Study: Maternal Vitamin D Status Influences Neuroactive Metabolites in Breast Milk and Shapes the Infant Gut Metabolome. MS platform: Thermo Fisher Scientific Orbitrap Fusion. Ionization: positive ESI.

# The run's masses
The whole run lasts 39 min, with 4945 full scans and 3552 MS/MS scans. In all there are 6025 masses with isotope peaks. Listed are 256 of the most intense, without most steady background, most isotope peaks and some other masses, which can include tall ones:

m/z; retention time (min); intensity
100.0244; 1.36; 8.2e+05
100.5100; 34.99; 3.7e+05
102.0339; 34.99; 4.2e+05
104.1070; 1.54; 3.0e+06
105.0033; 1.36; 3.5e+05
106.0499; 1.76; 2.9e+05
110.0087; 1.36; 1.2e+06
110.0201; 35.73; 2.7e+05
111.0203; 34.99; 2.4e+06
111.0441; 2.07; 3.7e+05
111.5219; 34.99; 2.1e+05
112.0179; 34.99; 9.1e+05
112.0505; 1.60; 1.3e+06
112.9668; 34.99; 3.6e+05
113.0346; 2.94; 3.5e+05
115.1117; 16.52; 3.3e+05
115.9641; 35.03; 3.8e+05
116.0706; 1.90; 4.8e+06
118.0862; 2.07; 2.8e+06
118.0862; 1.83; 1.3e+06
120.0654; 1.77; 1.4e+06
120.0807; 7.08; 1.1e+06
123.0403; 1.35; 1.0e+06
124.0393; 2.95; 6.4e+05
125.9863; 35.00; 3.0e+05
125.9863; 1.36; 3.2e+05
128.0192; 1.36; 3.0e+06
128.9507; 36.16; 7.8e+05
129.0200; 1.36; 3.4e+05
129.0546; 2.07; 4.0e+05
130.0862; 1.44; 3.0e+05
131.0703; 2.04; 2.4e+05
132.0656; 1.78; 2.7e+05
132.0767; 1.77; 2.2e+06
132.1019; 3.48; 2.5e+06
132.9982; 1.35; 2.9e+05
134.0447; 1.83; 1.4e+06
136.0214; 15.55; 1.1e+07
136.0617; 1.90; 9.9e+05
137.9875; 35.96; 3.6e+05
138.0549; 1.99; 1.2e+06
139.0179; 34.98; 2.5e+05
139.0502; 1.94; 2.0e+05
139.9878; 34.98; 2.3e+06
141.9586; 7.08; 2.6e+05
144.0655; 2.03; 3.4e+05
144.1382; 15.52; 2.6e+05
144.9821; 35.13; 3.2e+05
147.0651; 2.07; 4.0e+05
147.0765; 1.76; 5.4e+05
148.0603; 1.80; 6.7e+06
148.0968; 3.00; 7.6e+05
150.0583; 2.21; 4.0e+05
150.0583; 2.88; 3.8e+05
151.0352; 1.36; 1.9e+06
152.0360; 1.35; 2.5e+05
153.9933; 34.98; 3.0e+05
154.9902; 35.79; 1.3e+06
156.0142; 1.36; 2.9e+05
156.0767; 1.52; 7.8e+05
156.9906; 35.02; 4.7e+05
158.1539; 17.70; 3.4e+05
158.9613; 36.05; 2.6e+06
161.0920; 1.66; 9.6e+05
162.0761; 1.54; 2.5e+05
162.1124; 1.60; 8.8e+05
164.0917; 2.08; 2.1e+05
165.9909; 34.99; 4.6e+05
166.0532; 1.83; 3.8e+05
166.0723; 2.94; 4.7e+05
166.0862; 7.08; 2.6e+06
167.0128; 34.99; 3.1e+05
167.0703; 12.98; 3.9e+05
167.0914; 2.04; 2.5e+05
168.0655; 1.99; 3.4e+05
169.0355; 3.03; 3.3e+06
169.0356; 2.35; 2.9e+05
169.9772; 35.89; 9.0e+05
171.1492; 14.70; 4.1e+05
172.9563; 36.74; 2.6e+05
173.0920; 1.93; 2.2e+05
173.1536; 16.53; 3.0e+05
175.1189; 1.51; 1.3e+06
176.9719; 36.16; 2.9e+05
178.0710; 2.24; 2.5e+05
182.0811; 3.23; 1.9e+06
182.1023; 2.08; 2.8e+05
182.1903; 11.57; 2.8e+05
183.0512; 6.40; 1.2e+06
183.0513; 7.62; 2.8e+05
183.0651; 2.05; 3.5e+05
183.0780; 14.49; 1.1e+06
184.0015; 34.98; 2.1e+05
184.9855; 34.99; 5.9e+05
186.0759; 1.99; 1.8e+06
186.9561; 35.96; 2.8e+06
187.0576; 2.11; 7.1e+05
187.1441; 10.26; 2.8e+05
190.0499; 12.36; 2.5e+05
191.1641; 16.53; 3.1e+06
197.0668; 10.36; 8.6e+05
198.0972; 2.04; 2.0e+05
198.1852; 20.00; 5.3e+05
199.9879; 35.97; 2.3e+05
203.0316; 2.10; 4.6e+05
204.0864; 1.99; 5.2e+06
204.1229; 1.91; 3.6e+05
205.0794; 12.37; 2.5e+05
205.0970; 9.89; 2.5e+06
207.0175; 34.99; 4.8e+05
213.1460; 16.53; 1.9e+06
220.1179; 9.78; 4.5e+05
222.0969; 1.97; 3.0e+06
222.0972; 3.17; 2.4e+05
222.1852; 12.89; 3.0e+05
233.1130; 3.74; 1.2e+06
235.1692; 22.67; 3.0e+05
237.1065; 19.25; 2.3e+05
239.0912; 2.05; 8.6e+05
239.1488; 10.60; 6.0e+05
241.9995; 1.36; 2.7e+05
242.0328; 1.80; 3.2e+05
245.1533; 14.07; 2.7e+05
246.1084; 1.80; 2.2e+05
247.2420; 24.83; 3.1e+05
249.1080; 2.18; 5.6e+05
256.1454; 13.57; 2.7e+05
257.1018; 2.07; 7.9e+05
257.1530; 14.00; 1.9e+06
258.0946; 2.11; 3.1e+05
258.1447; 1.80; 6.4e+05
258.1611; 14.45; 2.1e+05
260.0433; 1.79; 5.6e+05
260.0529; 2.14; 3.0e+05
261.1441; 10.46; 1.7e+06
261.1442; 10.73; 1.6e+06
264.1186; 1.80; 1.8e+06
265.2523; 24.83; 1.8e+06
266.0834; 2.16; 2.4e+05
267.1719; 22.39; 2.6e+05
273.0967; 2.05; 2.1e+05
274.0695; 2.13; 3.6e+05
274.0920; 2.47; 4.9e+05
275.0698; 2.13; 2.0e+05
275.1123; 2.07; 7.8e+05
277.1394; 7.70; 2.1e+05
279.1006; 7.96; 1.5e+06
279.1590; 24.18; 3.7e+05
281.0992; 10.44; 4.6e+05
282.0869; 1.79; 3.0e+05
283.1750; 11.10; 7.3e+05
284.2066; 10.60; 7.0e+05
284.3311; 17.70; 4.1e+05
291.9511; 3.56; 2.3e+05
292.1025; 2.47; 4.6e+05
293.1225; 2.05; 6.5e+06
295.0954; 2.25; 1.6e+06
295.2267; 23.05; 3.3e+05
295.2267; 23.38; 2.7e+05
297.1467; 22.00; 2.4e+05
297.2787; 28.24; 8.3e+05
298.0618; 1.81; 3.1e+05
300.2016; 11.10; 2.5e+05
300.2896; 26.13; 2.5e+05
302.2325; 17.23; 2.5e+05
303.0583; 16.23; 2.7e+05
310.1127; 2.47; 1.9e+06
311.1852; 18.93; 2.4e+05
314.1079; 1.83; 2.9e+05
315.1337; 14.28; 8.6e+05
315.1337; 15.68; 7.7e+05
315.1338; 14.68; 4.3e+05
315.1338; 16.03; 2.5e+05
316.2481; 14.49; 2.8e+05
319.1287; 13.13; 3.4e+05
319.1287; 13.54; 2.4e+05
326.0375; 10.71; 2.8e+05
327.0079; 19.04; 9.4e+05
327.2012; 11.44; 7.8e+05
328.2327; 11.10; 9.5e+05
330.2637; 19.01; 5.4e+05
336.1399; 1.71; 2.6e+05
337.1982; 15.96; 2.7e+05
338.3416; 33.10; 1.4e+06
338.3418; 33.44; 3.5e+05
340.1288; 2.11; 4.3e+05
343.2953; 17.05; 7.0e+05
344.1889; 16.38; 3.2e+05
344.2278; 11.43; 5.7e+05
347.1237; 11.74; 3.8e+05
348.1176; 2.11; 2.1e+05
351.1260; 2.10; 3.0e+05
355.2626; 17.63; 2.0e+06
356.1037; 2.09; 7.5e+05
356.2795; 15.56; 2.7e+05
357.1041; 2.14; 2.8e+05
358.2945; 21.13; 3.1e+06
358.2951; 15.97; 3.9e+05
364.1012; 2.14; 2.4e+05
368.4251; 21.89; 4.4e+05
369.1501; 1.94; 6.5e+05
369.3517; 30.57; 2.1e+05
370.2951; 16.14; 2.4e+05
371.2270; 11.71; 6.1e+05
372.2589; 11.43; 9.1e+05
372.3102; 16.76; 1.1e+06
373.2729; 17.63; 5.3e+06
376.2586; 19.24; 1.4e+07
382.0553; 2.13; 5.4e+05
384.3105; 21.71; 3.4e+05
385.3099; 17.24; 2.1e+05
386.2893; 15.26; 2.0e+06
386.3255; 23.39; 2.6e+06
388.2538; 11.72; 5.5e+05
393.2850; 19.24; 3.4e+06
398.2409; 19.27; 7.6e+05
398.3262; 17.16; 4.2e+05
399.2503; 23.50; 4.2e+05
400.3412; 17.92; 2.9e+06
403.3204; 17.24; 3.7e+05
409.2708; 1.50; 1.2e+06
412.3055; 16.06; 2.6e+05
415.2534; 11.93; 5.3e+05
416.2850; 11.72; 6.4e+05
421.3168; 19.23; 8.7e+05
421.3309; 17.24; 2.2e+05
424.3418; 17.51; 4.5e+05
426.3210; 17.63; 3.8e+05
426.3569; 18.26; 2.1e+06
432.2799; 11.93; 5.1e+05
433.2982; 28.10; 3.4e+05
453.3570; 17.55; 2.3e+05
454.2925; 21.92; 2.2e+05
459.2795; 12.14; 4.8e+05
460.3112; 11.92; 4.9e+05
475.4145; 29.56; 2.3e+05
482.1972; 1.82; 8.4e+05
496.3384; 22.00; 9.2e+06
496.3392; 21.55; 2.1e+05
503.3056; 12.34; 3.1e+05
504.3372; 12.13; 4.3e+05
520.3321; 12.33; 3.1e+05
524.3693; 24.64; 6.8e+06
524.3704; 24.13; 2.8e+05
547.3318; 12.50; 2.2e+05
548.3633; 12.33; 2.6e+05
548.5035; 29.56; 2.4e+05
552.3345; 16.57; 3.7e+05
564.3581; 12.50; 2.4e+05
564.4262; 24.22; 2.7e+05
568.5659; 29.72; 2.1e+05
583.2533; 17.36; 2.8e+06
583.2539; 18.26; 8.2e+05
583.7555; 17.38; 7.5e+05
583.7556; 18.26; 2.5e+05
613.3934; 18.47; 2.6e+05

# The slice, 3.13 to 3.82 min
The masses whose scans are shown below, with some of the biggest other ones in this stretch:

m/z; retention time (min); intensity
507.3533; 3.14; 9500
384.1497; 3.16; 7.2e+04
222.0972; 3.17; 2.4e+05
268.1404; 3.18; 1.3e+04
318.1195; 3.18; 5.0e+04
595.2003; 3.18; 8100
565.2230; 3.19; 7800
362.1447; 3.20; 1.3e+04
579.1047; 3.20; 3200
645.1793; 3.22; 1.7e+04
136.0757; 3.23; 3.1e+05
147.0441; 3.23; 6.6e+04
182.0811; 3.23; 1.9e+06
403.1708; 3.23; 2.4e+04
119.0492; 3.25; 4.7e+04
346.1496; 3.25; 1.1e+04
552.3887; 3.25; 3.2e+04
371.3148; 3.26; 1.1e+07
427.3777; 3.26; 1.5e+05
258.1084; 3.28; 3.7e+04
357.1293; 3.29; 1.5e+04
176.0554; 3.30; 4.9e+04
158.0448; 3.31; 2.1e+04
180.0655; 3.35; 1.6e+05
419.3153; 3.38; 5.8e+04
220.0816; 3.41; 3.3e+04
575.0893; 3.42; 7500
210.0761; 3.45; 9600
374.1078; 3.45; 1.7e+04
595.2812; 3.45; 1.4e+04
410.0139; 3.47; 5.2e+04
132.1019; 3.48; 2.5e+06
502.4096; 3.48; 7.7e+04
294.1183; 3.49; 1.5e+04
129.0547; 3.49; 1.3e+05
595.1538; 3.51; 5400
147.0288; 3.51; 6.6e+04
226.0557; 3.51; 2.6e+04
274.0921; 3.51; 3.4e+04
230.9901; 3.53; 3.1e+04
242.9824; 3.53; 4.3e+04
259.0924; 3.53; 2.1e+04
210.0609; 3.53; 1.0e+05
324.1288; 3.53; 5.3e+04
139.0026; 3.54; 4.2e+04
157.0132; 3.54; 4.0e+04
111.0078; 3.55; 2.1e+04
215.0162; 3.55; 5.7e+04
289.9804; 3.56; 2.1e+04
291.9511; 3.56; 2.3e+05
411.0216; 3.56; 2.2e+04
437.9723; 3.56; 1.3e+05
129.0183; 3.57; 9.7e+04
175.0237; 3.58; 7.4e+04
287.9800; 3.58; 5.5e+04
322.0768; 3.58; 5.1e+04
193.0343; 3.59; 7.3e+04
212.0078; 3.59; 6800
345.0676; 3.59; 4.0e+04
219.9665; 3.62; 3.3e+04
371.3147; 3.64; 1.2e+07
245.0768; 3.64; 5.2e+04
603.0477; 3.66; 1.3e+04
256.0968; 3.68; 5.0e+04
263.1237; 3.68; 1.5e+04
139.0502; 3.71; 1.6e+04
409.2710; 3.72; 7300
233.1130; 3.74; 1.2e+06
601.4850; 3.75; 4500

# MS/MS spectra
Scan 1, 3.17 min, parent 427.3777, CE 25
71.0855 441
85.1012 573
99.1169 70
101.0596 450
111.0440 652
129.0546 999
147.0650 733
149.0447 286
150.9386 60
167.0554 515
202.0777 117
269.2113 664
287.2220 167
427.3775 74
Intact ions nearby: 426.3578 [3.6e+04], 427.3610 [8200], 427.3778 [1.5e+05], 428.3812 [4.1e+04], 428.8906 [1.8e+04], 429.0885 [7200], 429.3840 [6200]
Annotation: C26H51O4+; most likely C26H50O4 as [M+H]+. No structure assigned. Estimated probability 0.99.
Fragment ions: m/z 71.0855 C5H11+; m/z 85.1012 C6H13+; m/z 99.1169 C7H15+; m/z 101.0596 C5H9O2+; m/z 111.0440 C6H7O2+; m/z 129.0546 C6H9O3+; m/z 147.0650 C6H11O4+; m/z 269.2113 C16H29O3+; m/z 287.2220 C16H31O4+; m/z 427.3775 C26H51O4+ precursor
Possible structures for C26H50O4 [M+H]+ (probability): bis(8-methylnonyl) hexanedioate, CC(C)CCCCCCCOC(=O)CCCCC(=O)OCCCCCCCC(C)C (0.21); didecyl hexanedioate, CCCCCCCCCCOC(=O)CCCCC(=O)OCCCCCCCCCC (0.05); CC(C)CCCC(C)CCOC(=O)CCCCC(=O)OCCC(C)CCCC(C)C (in silico) (0.04); bis(5-methyl-2-propan-2-ylhexyl) hexanedioate, CC(C)CCC(COC(=O)CCCCC(=O)OCC(CCC(C)C)C(C)C)C(C)C (0.04); bis(2-ethyloctyl) hexanedioate, CCCCCCC(CC)COC(=O)CCCCC(=O)OCC(CC)CCCCCC (0.04); other (0.62)

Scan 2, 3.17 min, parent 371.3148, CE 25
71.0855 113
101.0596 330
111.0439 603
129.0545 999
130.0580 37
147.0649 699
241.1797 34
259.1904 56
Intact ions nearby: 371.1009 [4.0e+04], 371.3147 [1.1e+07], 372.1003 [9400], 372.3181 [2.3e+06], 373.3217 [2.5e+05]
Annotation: Neutral formula C22H42O4 ([M+H]+); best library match Di(2-ethylhexyl) adipate, SMILES CCCCC(CC)COC(=O)CCCCC(=O)OCC(CC)CCCC.
Fragment ions: m/z 71.0855 C5H11+; m/z 101.0596 C5H9O2+; m/z 111.0439 C6H7O2+; m/z 129.0545 C6H9O3+; m/z 147.0649 C6H11O4+; m/z 241.1797 C14H25O3+ from *C(=O)CCCCC(=O)OCC(CC)CCCC; m/z 259.1904 C14H27O4+ from *OC(=O)CCCCC(=O)OCC(CC)CCCC

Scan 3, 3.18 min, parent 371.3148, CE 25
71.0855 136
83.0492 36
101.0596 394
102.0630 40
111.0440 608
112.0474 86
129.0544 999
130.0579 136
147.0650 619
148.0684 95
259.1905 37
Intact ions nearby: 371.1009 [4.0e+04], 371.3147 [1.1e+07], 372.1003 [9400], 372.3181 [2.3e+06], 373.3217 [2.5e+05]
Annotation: Di(2-ethylhexyl) adipate, C22H42O4, [M+H]+, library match (level 2). SMILES CCCCC(CC)COC(=O)CCCCC(=O)OCC(CC)CCCC.
Fragment ions: m/z 71.0855 C5H11+; m/z 83.0492 C5H7O+; m/z 101.0596 C5H9O2+; m/z 111.0440 C6H7O2+; m/z 129.0544 C6H9O3+; m/z 147.0650 C6H11O4+; m/z 259.1905 C14H27O4+ from *OC(=O)CCCCC(=O)OCC(CC)CCCC

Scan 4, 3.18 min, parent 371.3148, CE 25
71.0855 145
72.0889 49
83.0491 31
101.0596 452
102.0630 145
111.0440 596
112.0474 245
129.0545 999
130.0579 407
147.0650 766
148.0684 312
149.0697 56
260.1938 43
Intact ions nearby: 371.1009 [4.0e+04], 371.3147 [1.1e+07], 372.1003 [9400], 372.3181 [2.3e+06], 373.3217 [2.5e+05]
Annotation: Level 3: C22H42O4 | [M+H]+ | Di(2-ethylhexyl) adipate or isomer | CCCCC(CC)COC(=O)CCCCC(=O)OCC(CC)CCCC.
Fragment ions: m/z 71.0855 C5H11+; m/z 83.0491 C5H7O+; m/z 101.0596 C5H9O2+; m/z 111.0440 C6H7O2+; m/z 129.0545 C6H9O3+; m/z 147.0650 C6H11O4+

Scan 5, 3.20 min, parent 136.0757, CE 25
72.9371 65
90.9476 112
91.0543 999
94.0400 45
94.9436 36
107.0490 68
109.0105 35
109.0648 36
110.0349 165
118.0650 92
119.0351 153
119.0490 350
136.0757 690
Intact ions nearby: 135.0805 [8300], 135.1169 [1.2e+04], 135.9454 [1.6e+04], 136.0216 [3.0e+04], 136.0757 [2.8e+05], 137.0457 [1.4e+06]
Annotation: Composition C8H10NO+; not identified further. May be an in-source fragment. Estimated probability 1.00.
Fragment ions: m/z 91.0543 C7H7+; m/z 107.0490 C7H7O+; m/z 118.0650 C8H8N+; m/z 119.0490 C8H7O+; m/z 136.0757 C8H10NO+ precursor

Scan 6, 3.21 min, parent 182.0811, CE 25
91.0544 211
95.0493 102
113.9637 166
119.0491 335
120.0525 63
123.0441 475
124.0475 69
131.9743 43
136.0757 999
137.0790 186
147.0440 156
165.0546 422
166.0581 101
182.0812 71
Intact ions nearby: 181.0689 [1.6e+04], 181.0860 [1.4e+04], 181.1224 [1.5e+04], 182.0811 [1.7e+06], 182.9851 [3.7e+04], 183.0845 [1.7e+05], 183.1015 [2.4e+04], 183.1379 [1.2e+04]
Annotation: Composition C9H12NO3+; not identified further. Estimated probability 1.00.
Fragment ions: m/z 91.0544 C7H7+; m/z 95.0493 C6H7O+; m/z 119.0491 C8H7O+; m/z 123.0441 C7H7O2+; m/z 136.0757 C8H10NO+; m/z 147.0440 C9H7O2+; m/z 165.0546 C9H9O3+; m/z 182.0812 C9H12NO3+ precursor

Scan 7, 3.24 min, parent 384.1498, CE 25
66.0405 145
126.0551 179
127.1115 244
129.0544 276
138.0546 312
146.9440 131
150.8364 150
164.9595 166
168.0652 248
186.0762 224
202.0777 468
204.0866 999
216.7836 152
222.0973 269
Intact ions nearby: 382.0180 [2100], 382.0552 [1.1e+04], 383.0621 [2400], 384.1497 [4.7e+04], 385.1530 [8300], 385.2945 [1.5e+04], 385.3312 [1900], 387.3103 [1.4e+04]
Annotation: C14H26NO11+; most likely C14H25NO11 as [M+H]+. No structure assigned. Estimated probability 0.81.
Fragment ions: m/z 126.0551 C6H8NO2+; m/z 127.1115 C8H15O+; m/z 129.0544 C6H9O3+; m/z 138.0546 C7H8NO2+; m/z 168.0652 C8H10NO3+; m/z 186.0762 C8H12NO4+; m/z 204.0866 C8H14NO5+; m/z 222.0973 C8H16NO6+
Possible structures for C14H25NO11 [M+H]+ (probability): Gal.beta.1-4GlcNAc, CC(=O)NC1C(O)OC(CO)C(OC2OC(CO)C(O)C(O)C2O)C1O (0.18); beta-GalNAc-(1->4)-Gal, CC(=O)NC1C(OC2C(CO)OC(O)C(O)C2O)OC(CO)C(O)C1O (0.16); beta-Galp-(1->6)-GlcNAcp, CC(=O)NC1C(O)OC(COC2OC(CO)C(O)C(O)C2O)C(O)C1O (0.15); GlcNAcbeta1-3Galbeta, CC(=O)NC1C(OC2C(O)C(O)OC(CO)C2O)OC(CO)C(O)C1O (0.12); Glycan Lacto-N-biose, CC(=O)NC1C(O)OC(CO)C(O)C1OC1OC(CO)C(O)C(O)C1O (0.06); other (0.33)

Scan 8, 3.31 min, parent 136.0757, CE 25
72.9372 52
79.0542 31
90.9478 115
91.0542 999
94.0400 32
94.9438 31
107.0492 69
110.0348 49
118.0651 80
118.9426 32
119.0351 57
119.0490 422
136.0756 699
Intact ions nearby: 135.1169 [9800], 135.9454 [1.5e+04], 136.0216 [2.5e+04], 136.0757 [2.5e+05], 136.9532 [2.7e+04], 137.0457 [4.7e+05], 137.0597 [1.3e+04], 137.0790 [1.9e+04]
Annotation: Comes out with scan 6, which has this ion among its fragments, so it may be a piece formed before the scan. Going by this scan only: Composition C8H10NO+; not identified further. May be an in-source fragment. Estimated probability 1.00.
Fragment ions: m/z 91.0542 C7H7+; m/z 107.0492 C7H7O+; m/z 118.0651 C8H8N+; m/z 119.0490 C8H7O+; m/z 136.0756 C8H10NO+ precursor

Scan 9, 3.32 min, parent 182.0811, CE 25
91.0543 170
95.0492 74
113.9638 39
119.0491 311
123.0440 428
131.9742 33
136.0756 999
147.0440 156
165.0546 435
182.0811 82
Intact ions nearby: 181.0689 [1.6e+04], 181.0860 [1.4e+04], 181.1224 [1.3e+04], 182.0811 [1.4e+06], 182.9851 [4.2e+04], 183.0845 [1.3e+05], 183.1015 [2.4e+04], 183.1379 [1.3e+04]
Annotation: Composition C9H12NO3+; not identified further. Estimated probability 1.00. Class: Carboxylic acids and derivatives.
Fragment ions: m/z 91.0543 C7H7+; m/z 95.0492 C6H7O+; m/z 119.0491 C8H7O+; m/z 123.0440 C7H7O2+; m/z 136.0756 C8H10NO+; m/z 147.0440 C9H7O2+; m/z 165.0546 C9H9O3+; m/z 182.0811 C9H12NO3+ precursor

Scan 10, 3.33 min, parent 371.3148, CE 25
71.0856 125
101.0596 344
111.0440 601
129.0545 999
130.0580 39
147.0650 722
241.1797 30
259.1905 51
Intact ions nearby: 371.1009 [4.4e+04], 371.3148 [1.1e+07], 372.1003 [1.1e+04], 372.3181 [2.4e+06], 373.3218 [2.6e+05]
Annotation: C22H42O4, seen as [M+H]+. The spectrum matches Di(2-ethylhexyl) adipate, CCCCC(CC)COC(=O)CCCCC(=O)OCC(CC)CCCC (MSI level 2).
Fragment ions: m/z 71.0856 C5H11+; m/z 101.0596 C5H9O2+; m/z 111.0440 C6H7O2+; m/z 129.0545 C6H9O3+; m/z 147.0650 C6H11O4+; m/z 241.1797 C14H25O3+ from *C(=O)CCCCC(=O)OCC(CC)CCCC; m/z 259.1905 C14H27O4+ from *OC(=O)CCCCC(=O)OCC(CC)CCCC

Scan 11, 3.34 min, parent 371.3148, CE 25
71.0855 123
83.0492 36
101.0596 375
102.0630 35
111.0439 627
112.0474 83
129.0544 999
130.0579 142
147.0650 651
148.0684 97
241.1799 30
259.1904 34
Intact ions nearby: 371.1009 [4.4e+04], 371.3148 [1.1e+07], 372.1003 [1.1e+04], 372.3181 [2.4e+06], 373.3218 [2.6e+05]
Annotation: Putatively Di(2-ethylhexyl) adipate (C22H42O4, [M+H]+): CCCCC(CC)COC(=O)CCCCC(=O)OCC(CC)CCCC.
Fragment ions: m/z 71.0855 C5H11+; m/z 83.0492 C5H7O+; m/z 101.0596 C5H9O2+; m/z 111.0439 C6H7O2+; m/z 129.0544 C6H9O3+; m/z 147.0650 C6H11O4+; m/z 241.1799 C14H25O3+ from *C(=O)CCCCC(=O)OCC(CC)CCCC; m/z 259.1904 C14H27O4+ from *OC(=O)CCCCC(=O)OCC(CC)CCCC

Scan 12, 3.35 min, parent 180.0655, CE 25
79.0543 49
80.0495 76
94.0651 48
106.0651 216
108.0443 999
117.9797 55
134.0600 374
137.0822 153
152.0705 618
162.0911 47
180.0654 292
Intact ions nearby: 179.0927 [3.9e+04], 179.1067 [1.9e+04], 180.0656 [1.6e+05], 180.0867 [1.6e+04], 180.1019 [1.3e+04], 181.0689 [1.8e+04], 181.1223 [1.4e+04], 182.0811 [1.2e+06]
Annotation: Composition C9H10NO3+; not identified further. Estimated probability 1.00.
Fragment ions: m/z 79.0543 C6H7+; m/z 80.0495 C5H6N+; m/z 94.0651 C6H8N+; m/z 106.0651 C7H8N+; m/z 108.0443 C6H6NO+; m/z 134.0600 C8H8NO+; m/z 152.0705 C8H10NO2+; m/z 180.0654 C9H10NO3+ precursor
Possible structures (probability): 2-[2-formyl-5-(hydroxymethyl)pyrrol-1-yl]propanoic acid, CC(C(=O)O)n1c(C=O)ccc1CO as [M+H-H2O]+ (in silico) (0.13); CC1C(=O)OCc2ccc(C=O)n21 as [M+H]+ (0.11); other (0.76)

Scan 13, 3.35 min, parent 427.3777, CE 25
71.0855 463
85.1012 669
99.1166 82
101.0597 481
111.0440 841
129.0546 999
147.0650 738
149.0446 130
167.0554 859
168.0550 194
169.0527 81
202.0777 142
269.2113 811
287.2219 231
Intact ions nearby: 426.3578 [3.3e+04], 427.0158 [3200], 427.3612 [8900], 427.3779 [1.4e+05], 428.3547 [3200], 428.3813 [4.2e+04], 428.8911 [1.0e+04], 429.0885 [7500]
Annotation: C26H51O4+; most likely C26H50O4 as [M+H]+. No structure assigned. Estimated probability 0.99.
Fragment ions: m/z 71.0855 C5H11+; m/z 85.1012 C6H13+; m/z 99.1166 C7H15+; m/z 101.0597 C5H9O2+; m/z 111.0440 C6H7O2+; m/z 129.0546 C6H9O3+; m/z 147.0650 C6H11O4+; m/z 269.2113 C16H29O3+; m/z 287.2219 C16H31O4+
Possible structures for C26H50O4 [M+H]+ (probability): bis(8-methylnonyl) hexanedioate, CC(C)CCCCCCCOC(=O)CCCCC(=O)OCCCCCCCC(C)C (0.21); didecyl hexanedioate, CCCCCCCCCCOC(=O)CCCCC(=O)OCCCCCCCCCC (0.05); CC(C)CCCC(C)CCOC(=O)CCCCC(=O)OCCC(C)CCCC(C)C (in silico) (0.04); bis(5-methyl-2-propan-2-ylhexyl) hexanedioate, CC(C)CCC(COC(=O)CCCCC(=O)OCC(CCC(C)C)C(C)C)C(C)C (0.04); bis(2-ethyloctyl) hexanedioate, CCCCCCC(CC)COC(=O)CCCCC(=O)OCC(CC)CCCCCC (0.04); other (0.62)

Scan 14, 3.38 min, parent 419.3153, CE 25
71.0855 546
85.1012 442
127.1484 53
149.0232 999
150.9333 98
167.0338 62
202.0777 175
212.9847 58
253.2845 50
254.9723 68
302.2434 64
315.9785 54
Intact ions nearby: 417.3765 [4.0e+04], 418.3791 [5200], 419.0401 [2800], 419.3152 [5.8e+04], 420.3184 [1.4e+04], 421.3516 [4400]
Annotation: Composition C26H43O4+; not identified further. Estimated probability 1.00.
Fragment ions: m/z 71.0855 C5H11+; m/z 85.1012 C6H13+; m/z 127.1484 C9H19+; m/z 149.0232 C8H5O3+; m/z 167.0338 C8H7O4+

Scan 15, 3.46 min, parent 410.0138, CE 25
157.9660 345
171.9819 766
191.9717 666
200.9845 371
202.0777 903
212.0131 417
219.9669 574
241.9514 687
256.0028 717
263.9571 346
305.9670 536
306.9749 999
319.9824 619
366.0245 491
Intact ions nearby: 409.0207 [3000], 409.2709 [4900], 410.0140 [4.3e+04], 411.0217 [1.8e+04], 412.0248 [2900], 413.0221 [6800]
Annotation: Mass differences fit CO2 to 366.0245, C6H10O4 to 263.9571. No formula scored well. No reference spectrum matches.

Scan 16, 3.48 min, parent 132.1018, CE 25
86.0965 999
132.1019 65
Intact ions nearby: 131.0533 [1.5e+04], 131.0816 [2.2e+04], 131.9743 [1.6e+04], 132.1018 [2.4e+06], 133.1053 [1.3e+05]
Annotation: C6H14NO2+; most likely C6H13NO2 as [M+H]+. No structure assigned. Estimated probability 0.99. Class: Carboxylic acids and derivatives.
Fragment ions: m/z 86.0965 C5H12N+; m/z 132.1019 C6H14NO2+ precursor
Possible structures for C6H13NO2 [M+H]+ (probability): Leucine, CC(C)CC(N)C(=O)O (0.47); Isoleucine, CCC(C)C(N)C(=O)O (0.12); Norleucine, CCCCC(N)C(=O)O (0.03); other (0.38)

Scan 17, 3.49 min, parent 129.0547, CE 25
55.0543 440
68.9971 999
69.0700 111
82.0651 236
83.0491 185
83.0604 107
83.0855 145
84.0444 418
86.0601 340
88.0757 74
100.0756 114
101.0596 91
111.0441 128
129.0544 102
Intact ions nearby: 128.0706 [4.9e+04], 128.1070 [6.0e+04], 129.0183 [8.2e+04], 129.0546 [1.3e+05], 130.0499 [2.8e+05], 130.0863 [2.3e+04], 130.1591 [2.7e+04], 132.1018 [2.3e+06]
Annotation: Composition C6H9O3+; not identified further. May be an in-source fragment. Estimated probability 0.92.
Fragment ions: m/z 55.0543 C4H7+; m/z 68.9971 C3HO2+; m/z 83.0491 C5H7O+; m/z 101.0596 C5H9O2+; m/z 111.0441 C6H7O2+; m/z 129.0544 C6H9O3+ precursor

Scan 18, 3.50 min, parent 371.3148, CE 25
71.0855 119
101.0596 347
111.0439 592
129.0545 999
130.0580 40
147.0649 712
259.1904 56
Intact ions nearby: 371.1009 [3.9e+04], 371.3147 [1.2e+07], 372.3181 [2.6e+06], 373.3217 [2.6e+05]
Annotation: C22H42O4, seen as [M+H]+. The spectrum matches Di(2-ethylhexyl) adipate, CCCCC(CC)COC(=O)CCCCC(=O)OCC(CC)CCCC (MSI level 2).
Fragment ions: m/z 71.0855 C5H11+; m/z 101.0596 C5H9O2+; m/z 111.0439 C6H7O2+; m/z 129.0545 C6H9O3+; m/z 147.0649 C6H11O4+; m/z 259.1904 C14H27O4+ from *OC(=O)CCCCC(=O)OCC(CC)CCCC

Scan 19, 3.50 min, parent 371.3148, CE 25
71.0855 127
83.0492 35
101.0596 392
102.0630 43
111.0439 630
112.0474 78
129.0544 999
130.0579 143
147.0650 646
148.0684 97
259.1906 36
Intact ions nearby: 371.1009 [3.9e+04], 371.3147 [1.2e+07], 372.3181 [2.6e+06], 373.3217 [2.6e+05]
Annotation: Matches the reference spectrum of Di(2-ethylhexyl) adipate. Formula C22H42O4, ion [M+H]+, structure CCCCC(CC)COC(=O)CCCCC(=O)OCC(CC)CCCC.
Fragment ions: m/z 71.0855 C5H11+; m/z 83.0492 C5H7O+; m/z 101.0596 C5H9O2+; m/z 111.0439 C6H7O2+; m/z 129.0544 C6H9O3+; m/z 147.0650 C6H11O4+; m/z 259.1906 C14H27O4+ from *OC(=O)CCCCC(=O)OCC(CC)CCCC

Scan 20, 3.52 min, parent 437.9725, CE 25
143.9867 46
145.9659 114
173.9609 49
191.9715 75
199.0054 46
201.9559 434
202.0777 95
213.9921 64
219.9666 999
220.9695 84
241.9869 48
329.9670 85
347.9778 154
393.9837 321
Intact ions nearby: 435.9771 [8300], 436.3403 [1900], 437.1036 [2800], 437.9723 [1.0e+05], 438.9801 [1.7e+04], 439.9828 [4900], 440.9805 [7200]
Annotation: Likely inorganic or metal-containing ion. Estimated probability 0.80.

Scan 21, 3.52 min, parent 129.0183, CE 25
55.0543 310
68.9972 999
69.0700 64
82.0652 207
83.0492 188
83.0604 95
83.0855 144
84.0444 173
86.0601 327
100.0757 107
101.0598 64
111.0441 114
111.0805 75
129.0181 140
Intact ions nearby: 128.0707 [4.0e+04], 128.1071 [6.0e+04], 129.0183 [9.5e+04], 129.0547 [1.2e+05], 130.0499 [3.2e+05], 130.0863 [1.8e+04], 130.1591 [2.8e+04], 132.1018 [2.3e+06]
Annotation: Tentative composition C5H5O4+. May be an in-source fragment. The spectrum may be mixed.

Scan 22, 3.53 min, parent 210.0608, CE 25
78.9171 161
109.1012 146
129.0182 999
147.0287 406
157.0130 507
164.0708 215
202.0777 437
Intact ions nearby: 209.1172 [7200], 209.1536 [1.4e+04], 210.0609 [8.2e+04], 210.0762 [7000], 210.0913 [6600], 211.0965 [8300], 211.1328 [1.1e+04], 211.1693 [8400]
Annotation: Likely Citric acid, O=C(O)CC(O)(CC(=O)O)C(=O)O (C6H8O7, [M+NH4]+). Estimated probability 0.86.
Fragment ions: m/z 129.0182 C5H5O4+; m/z 147.0287 C5H7O5+; m/z 157.0130 C6H5O5+
Possible structures for C6H8O7 [M+NH4]+ (probability): Citric acid, O=C(O)CC(O)(CC(=O)O)C(=O)O (0.86); other (0.14)

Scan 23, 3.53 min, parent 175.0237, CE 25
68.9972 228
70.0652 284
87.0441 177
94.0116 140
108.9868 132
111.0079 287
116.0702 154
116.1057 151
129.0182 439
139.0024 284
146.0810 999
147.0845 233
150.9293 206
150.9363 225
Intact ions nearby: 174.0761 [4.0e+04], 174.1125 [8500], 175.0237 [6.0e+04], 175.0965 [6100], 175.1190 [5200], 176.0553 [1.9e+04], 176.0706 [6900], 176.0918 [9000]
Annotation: Mass differences fit 2 H2O to 139.0024, CH2O2 to 129.0182, CH2O2 + H2O to 111.0079. By mass alone: 129.0182 C5H5O4+, 111.0079 C5H3O3+, 87.0441 C4H7O2+. No formula scored well. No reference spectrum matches.

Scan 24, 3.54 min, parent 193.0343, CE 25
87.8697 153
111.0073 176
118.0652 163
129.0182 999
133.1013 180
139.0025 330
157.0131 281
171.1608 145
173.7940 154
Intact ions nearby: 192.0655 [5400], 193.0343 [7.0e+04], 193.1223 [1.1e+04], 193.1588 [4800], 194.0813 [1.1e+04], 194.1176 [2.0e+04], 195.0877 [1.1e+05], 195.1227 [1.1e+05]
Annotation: Likely Citric acid, O=C(O)CC(O)(CC(=O)O)C(=O)O (C6H8O7, [M+H]+). Estimated probability 0.85. Class: Carboxylic acids and derivatives.
Fragment ions: m/z 111.0073 C5H3O3+; m/z 129.0182 C5H5O4+; m/z 157.0131 C6H5O5+
Possible structures for C6H8O7 [M+H]+ (probability): Citric acid, O=C(O)CC(O)(CC(=O)O)C(=O)O (0.85); other (0.15)

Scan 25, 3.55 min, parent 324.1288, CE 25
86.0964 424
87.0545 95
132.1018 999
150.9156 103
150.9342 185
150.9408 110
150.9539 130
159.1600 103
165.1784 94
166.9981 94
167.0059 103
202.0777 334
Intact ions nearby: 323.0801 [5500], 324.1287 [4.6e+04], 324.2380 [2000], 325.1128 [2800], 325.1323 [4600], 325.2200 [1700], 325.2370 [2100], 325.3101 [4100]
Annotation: By mass alone: 132.1018 C6H14NO2+, 86.0964 C5H12N+. No formula scored well. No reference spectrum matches.

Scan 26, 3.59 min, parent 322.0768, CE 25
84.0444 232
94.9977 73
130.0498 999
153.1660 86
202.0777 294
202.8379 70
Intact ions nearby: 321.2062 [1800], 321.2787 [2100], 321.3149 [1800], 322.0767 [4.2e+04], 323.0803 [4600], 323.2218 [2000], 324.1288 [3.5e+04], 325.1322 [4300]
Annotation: Tentative composition C11H16NO10+. Estimated probability 0.72.
Fragment ions: m/z 84.0444 C4H6NO+; m/z 130.0498 C5H8NO3+
Possible structures for C11H15NO10 [M+H]+ (probability): O=C(O)CCC(NC(=O)C(O)(CC(=O)O)CC(=O)O)C(=O)O (0.38); NC(CCC(=O)OC(CC(=O)O)(CC(=O)O)C(=O)O)C(=O)O (0.05); O=C(O)CCC(NC(=O)CC(O)(CC(=O)O)C(=O)O)C(=O)O (0.04); NC(CCC(=O)OC(=O)CC(O)(CC(=O)O)C(=O)O)C(=O)O (0.04); other (0.49)

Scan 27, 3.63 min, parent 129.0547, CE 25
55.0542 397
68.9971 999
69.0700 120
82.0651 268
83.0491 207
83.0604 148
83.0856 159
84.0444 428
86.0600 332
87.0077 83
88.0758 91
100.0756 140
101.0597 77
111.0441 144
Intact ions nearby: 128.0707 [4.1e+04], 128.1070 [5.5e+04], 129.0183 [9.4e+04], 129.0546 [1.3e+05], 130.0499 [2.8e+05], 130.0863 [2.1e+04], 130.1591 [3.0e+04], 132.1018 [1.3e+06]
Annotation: Composition C6H9O3+; not identified further. May be an in-source fragment. Estimated probability 0.92.
Fragment ions: m/z 55.0542 C4H7+; m/z 68.9971 C3HO2+; m/z 83.0491 C5H7O+; m/z 87.0077 C3H3O3+; m/z 101.0597 C5H9O2+; m/z 111.0441 C6H7O2+

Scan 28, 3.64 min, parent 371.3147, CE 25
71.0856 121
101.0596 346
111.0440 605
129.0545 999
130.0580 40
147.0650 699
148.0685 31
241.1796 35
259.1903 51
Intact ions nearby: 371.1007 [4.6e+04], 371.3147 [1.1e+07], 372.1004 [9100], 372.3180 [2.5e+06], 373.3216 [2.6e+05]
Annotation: [M+H]+, C22H42O4, CCCCC(CC)COC(=O)CCCCC(=O)OCC(CC)CCCC, Di(2-ethylhexyl) adipate [level 2].
Fragment ions: m/z 71.0856 C5H11+; m/z 101.0596 C5H9O2+; m/z 111.0440 C6H7O2+; m/z 129.0545 C6H9O3+; m/z 147.0650 C6H11O4+; m/z 241.1796 C14H25O3+ from *C(=O)CCCCC(=O)OCC(CC)CCCC; m/z 259.1903 C14H27O4+ from *OC(=O)CCCCC(=O)OCC(CC)CCCC

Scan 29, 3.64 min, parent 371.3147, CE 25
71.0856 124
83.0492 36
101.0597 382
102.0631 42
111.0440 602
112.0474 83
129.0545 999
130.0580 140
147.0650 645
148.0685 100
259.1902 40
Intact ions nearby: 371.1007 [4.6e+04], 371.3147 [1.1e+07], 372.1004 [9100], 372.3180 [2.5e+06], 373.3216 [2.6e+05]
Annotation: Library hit: Di(2-ethylhexyl) adipate; C22H42O4; [M+H]+; CCCCC(CC)COC(=O)CCCCC(=O)OCC(CC)CCCC.
Fragment ions: m/z 71.0856 C5H11+; m/z 83.0492 C5H7O+; m/z 101.0597 C5H9O2+; m/z 111.0440 C6H7O2+; m/z 129.0545 C6H9O3+; m/z 147.0650 C6H11O4+; m/z 259.1902 C14H27O4+ from *OC(=O)CCCCC(=O)OCC(CC)CCCC

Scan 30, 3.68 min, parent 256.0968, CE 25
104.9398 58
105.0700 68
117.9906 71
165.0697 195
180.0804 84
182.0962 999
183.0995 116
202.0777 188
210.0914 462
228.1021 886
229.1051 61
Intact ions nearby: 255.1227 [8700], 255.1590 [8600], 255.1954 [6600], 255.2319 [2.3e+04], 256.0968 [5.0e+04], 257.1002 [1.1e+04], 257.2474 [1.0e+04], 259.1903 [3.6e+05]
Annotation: C15H14NO3+; most likely C15H13NO3 as [M+H]+. No structure assigned. Estimated probability 0.79.
Fragment ions: m/z 105.0700 C8H9+; m/z 165.0697 C13H9+; m/z 180.0804 C13H10N+; m/z 182.0962 C13H12N+; m/z 210.0914 C14H12NO+; m/z 228.1021 C14H14NO2+
Possible structures for C15H13NO3 [M+H]+ (probability): O=Cc1ccc2n1C(Cc1ccccc1)C(=O)OC2 (0.16); other (0.84)

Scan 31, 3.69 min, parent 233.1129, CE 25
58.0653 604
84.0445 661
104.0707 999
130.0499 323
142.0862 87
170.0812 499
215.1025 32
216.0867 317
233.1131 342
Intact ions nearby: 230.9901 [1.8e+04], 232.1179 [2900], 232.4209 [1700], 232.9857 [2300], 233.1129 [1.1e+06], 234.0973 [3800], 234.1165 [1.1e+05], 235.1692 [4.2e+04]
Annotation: Likely gamma-Glutamyl-2-aminobutyric acid, CCC(NC(=O)CCC(N)C(=O)O)C(=O)O (C9H16N2O5, [M+H]+). Estimated probability 0.82. Class: Carboxylic acids and derivatives.
Fragment ions: m/z 58.0653 C3H8N+; m/z 84.0445 C4H6NO+; m/z 104.0707 C4H10NO2+; m/z 130.0499 C5H8NO3+; m/z 142.0862 C7H12NO2+; m/z 170.0812 C8H12NO3+; m/z 216.0867 C9H14NO5+; m/z 233.1131 C9H17N2O5+ precursor
Possible structures for C9H16N2O5 [M+H]+ (probability): gamma-Glutamyl-2-aminobutyric acid, CCC(NC(=O)CCC(N)C(=O)O)C(=O)O (0.82); other (0.18)

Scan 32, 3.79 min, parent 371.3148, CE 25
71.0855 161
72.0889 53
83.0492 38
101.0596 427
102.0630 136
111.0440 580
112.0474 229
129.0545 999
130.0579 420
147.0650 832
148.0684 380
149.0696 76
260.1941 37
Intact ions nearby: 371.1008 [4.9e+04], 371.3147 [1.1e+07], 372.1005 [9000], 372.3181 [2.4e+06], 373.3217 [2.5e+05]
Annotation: Formula C22H42O4, ion [M+H]+. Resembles Di(2-ethylhexyl) adipate (CCCCC(CC)COC(=O)CCCCC(=O)OCC(CC)CCCC) but not peak for peak; possibly an isomer.
Fragment ions: m/z 71.0855 C5H11+; m/z 83.0492 C5H7O+; m/z 101.0596 C5H9O2+; m/z 111.0440 C6H7O2+; m/z 129.0545 C6H9O3+; m/z 147.0650 C6H11O4+

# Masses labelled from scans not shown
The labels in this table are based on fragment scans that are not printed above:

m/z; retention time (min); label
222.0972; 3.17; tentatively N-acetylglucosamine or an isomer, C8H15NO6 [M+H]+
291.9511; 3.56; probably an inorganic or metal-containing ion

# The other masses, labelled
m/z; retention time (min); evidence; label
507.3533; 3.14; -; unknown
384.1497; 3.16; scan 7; probably C14H25NO11 [M+H]+
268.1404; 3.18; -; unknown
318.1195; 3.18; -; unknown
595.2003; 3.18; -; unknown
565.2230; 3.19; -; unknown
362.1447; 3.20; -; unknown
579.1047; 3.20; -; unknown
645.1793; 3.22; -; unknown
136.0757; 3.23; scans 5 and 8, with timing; C8H10NO+, probably an in-source fragment of the molecule that gives 182.0811 (C9H12NO3+)
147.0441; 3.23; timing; probably an in-source fragment of the molecule that gives 182.0811 (C9H12NO3+)
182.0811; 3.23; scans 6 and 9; C9H12NO3+
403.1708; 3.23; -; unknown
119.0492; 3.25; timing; probably an in-source fragment of the molecule that gives 182.0811 (C9H12NO3+)
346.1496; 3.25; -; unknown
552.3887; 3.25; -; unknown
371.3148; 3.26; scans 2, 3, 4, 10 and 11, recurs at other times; putatively Di(2-ethylhexyl) adipate, C22H42O4 [M+H]+, usually a lab contaminant (perhaps background, or a peak's tail)
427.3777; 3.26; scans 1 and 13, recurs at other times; probably C26H50O4 [M+H]+ (perhaps background, or a peak's tail)
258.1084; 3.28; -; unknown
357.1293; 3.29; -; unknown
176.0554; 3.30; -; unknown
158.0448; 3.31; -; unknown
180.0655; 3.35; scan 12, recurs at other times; C9H10NO3+ (perhaps background, or a peak's tail)
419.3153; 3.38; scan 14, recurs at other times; C26H43O4+ (perhaps background, or a peak's tail)
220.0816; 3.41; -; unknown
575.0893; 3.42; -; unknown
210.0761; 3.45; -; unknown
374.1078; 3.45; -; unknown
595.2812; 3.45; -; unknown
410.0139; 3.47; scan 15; unknown
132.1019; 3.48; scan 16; probably C6H13NO2 [M+H]+
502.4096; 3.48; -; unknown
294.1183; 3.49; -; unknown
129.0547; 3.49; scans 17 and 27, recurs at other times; C6H9O3+ (perhaps background, or a peak's tail)
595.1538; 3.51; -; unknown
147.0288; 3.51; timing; probably an in-source fragment of the molecule that gives 210.0609 (likely Citric acid)
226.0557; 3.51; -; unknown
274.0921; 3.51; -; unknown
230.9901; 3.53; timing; probably [M+K]+ of the molecule that gives 210.0609 (likely Citric acid)
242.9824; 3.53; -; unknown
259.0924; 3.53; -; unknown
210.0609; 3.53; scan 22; likely Citric acid, C6H8O7 [M+NH4]+
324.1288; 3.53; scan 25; unknown
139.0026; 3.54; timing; probably an in-source fragment of the molecule that gives 193.0343 (likely Citric acid)
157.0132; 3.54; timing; probably [M+H-2H2O]+ of the molecule that gives 210.0609 (likely Citric acid)
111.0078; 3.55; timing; probably an in-source fragment of the molecule that gives 193.0343 (likely Citric acid)
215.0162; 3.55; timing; probably [M+Na]+ of the molecule that gives 210.0609 (likely Citric acid)
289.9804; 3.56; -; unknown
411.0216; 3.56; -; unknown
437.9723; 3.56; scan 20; probably an inorganic or metal-containing ion
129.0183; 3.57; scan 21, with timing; C5H5O4+, probably an in-source fragment of the molecule that gives 210.0609 (likely Citric acid)
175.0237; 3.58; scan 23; unknown
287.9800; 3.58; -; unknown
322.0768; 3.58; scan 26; tentatively C11H16NO10+
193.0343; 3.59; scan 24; likely Citric acid, C6H8O7 [M+H]+
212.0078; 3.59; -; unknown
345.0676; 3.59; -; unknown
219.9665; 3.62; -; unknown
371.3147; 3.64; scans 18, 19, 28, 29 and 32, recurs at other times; putatively Di(2-ethylhexyl) adipate, C22H42O4 [M+H]+, usually a lab contaminant (perhaps background, or a peak's tail)
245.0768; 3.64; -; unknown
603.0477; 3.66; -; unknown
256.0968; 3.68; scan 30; probably C15H13NO3 [M+H]+
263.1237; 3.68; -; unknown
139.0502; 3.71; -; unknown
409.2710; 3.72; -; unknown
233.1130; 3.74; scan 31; likely gamma-Glutamyl-2-aminobutyric acid, C9H16N2O5 [M+H]+
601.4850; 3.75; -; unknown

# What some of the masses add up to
- At 3.53 min, 6 masses probably come from one molecule, likely Citric acid (C6H8O7): 210.0609 [M+NH4]+, 215.0162 [M+Na]+, 230.9901 [M+K]+, 157.0132 [M+H-2H2O]+, 129.0183 fragment and 147.0288 fragment.
- At 3.59 min, 3 masses probably come from one molecule, likely Citric acid (C6H8O7): 193.0343 [M+H]+, 111.0078 fragment and 139.0026 fragment.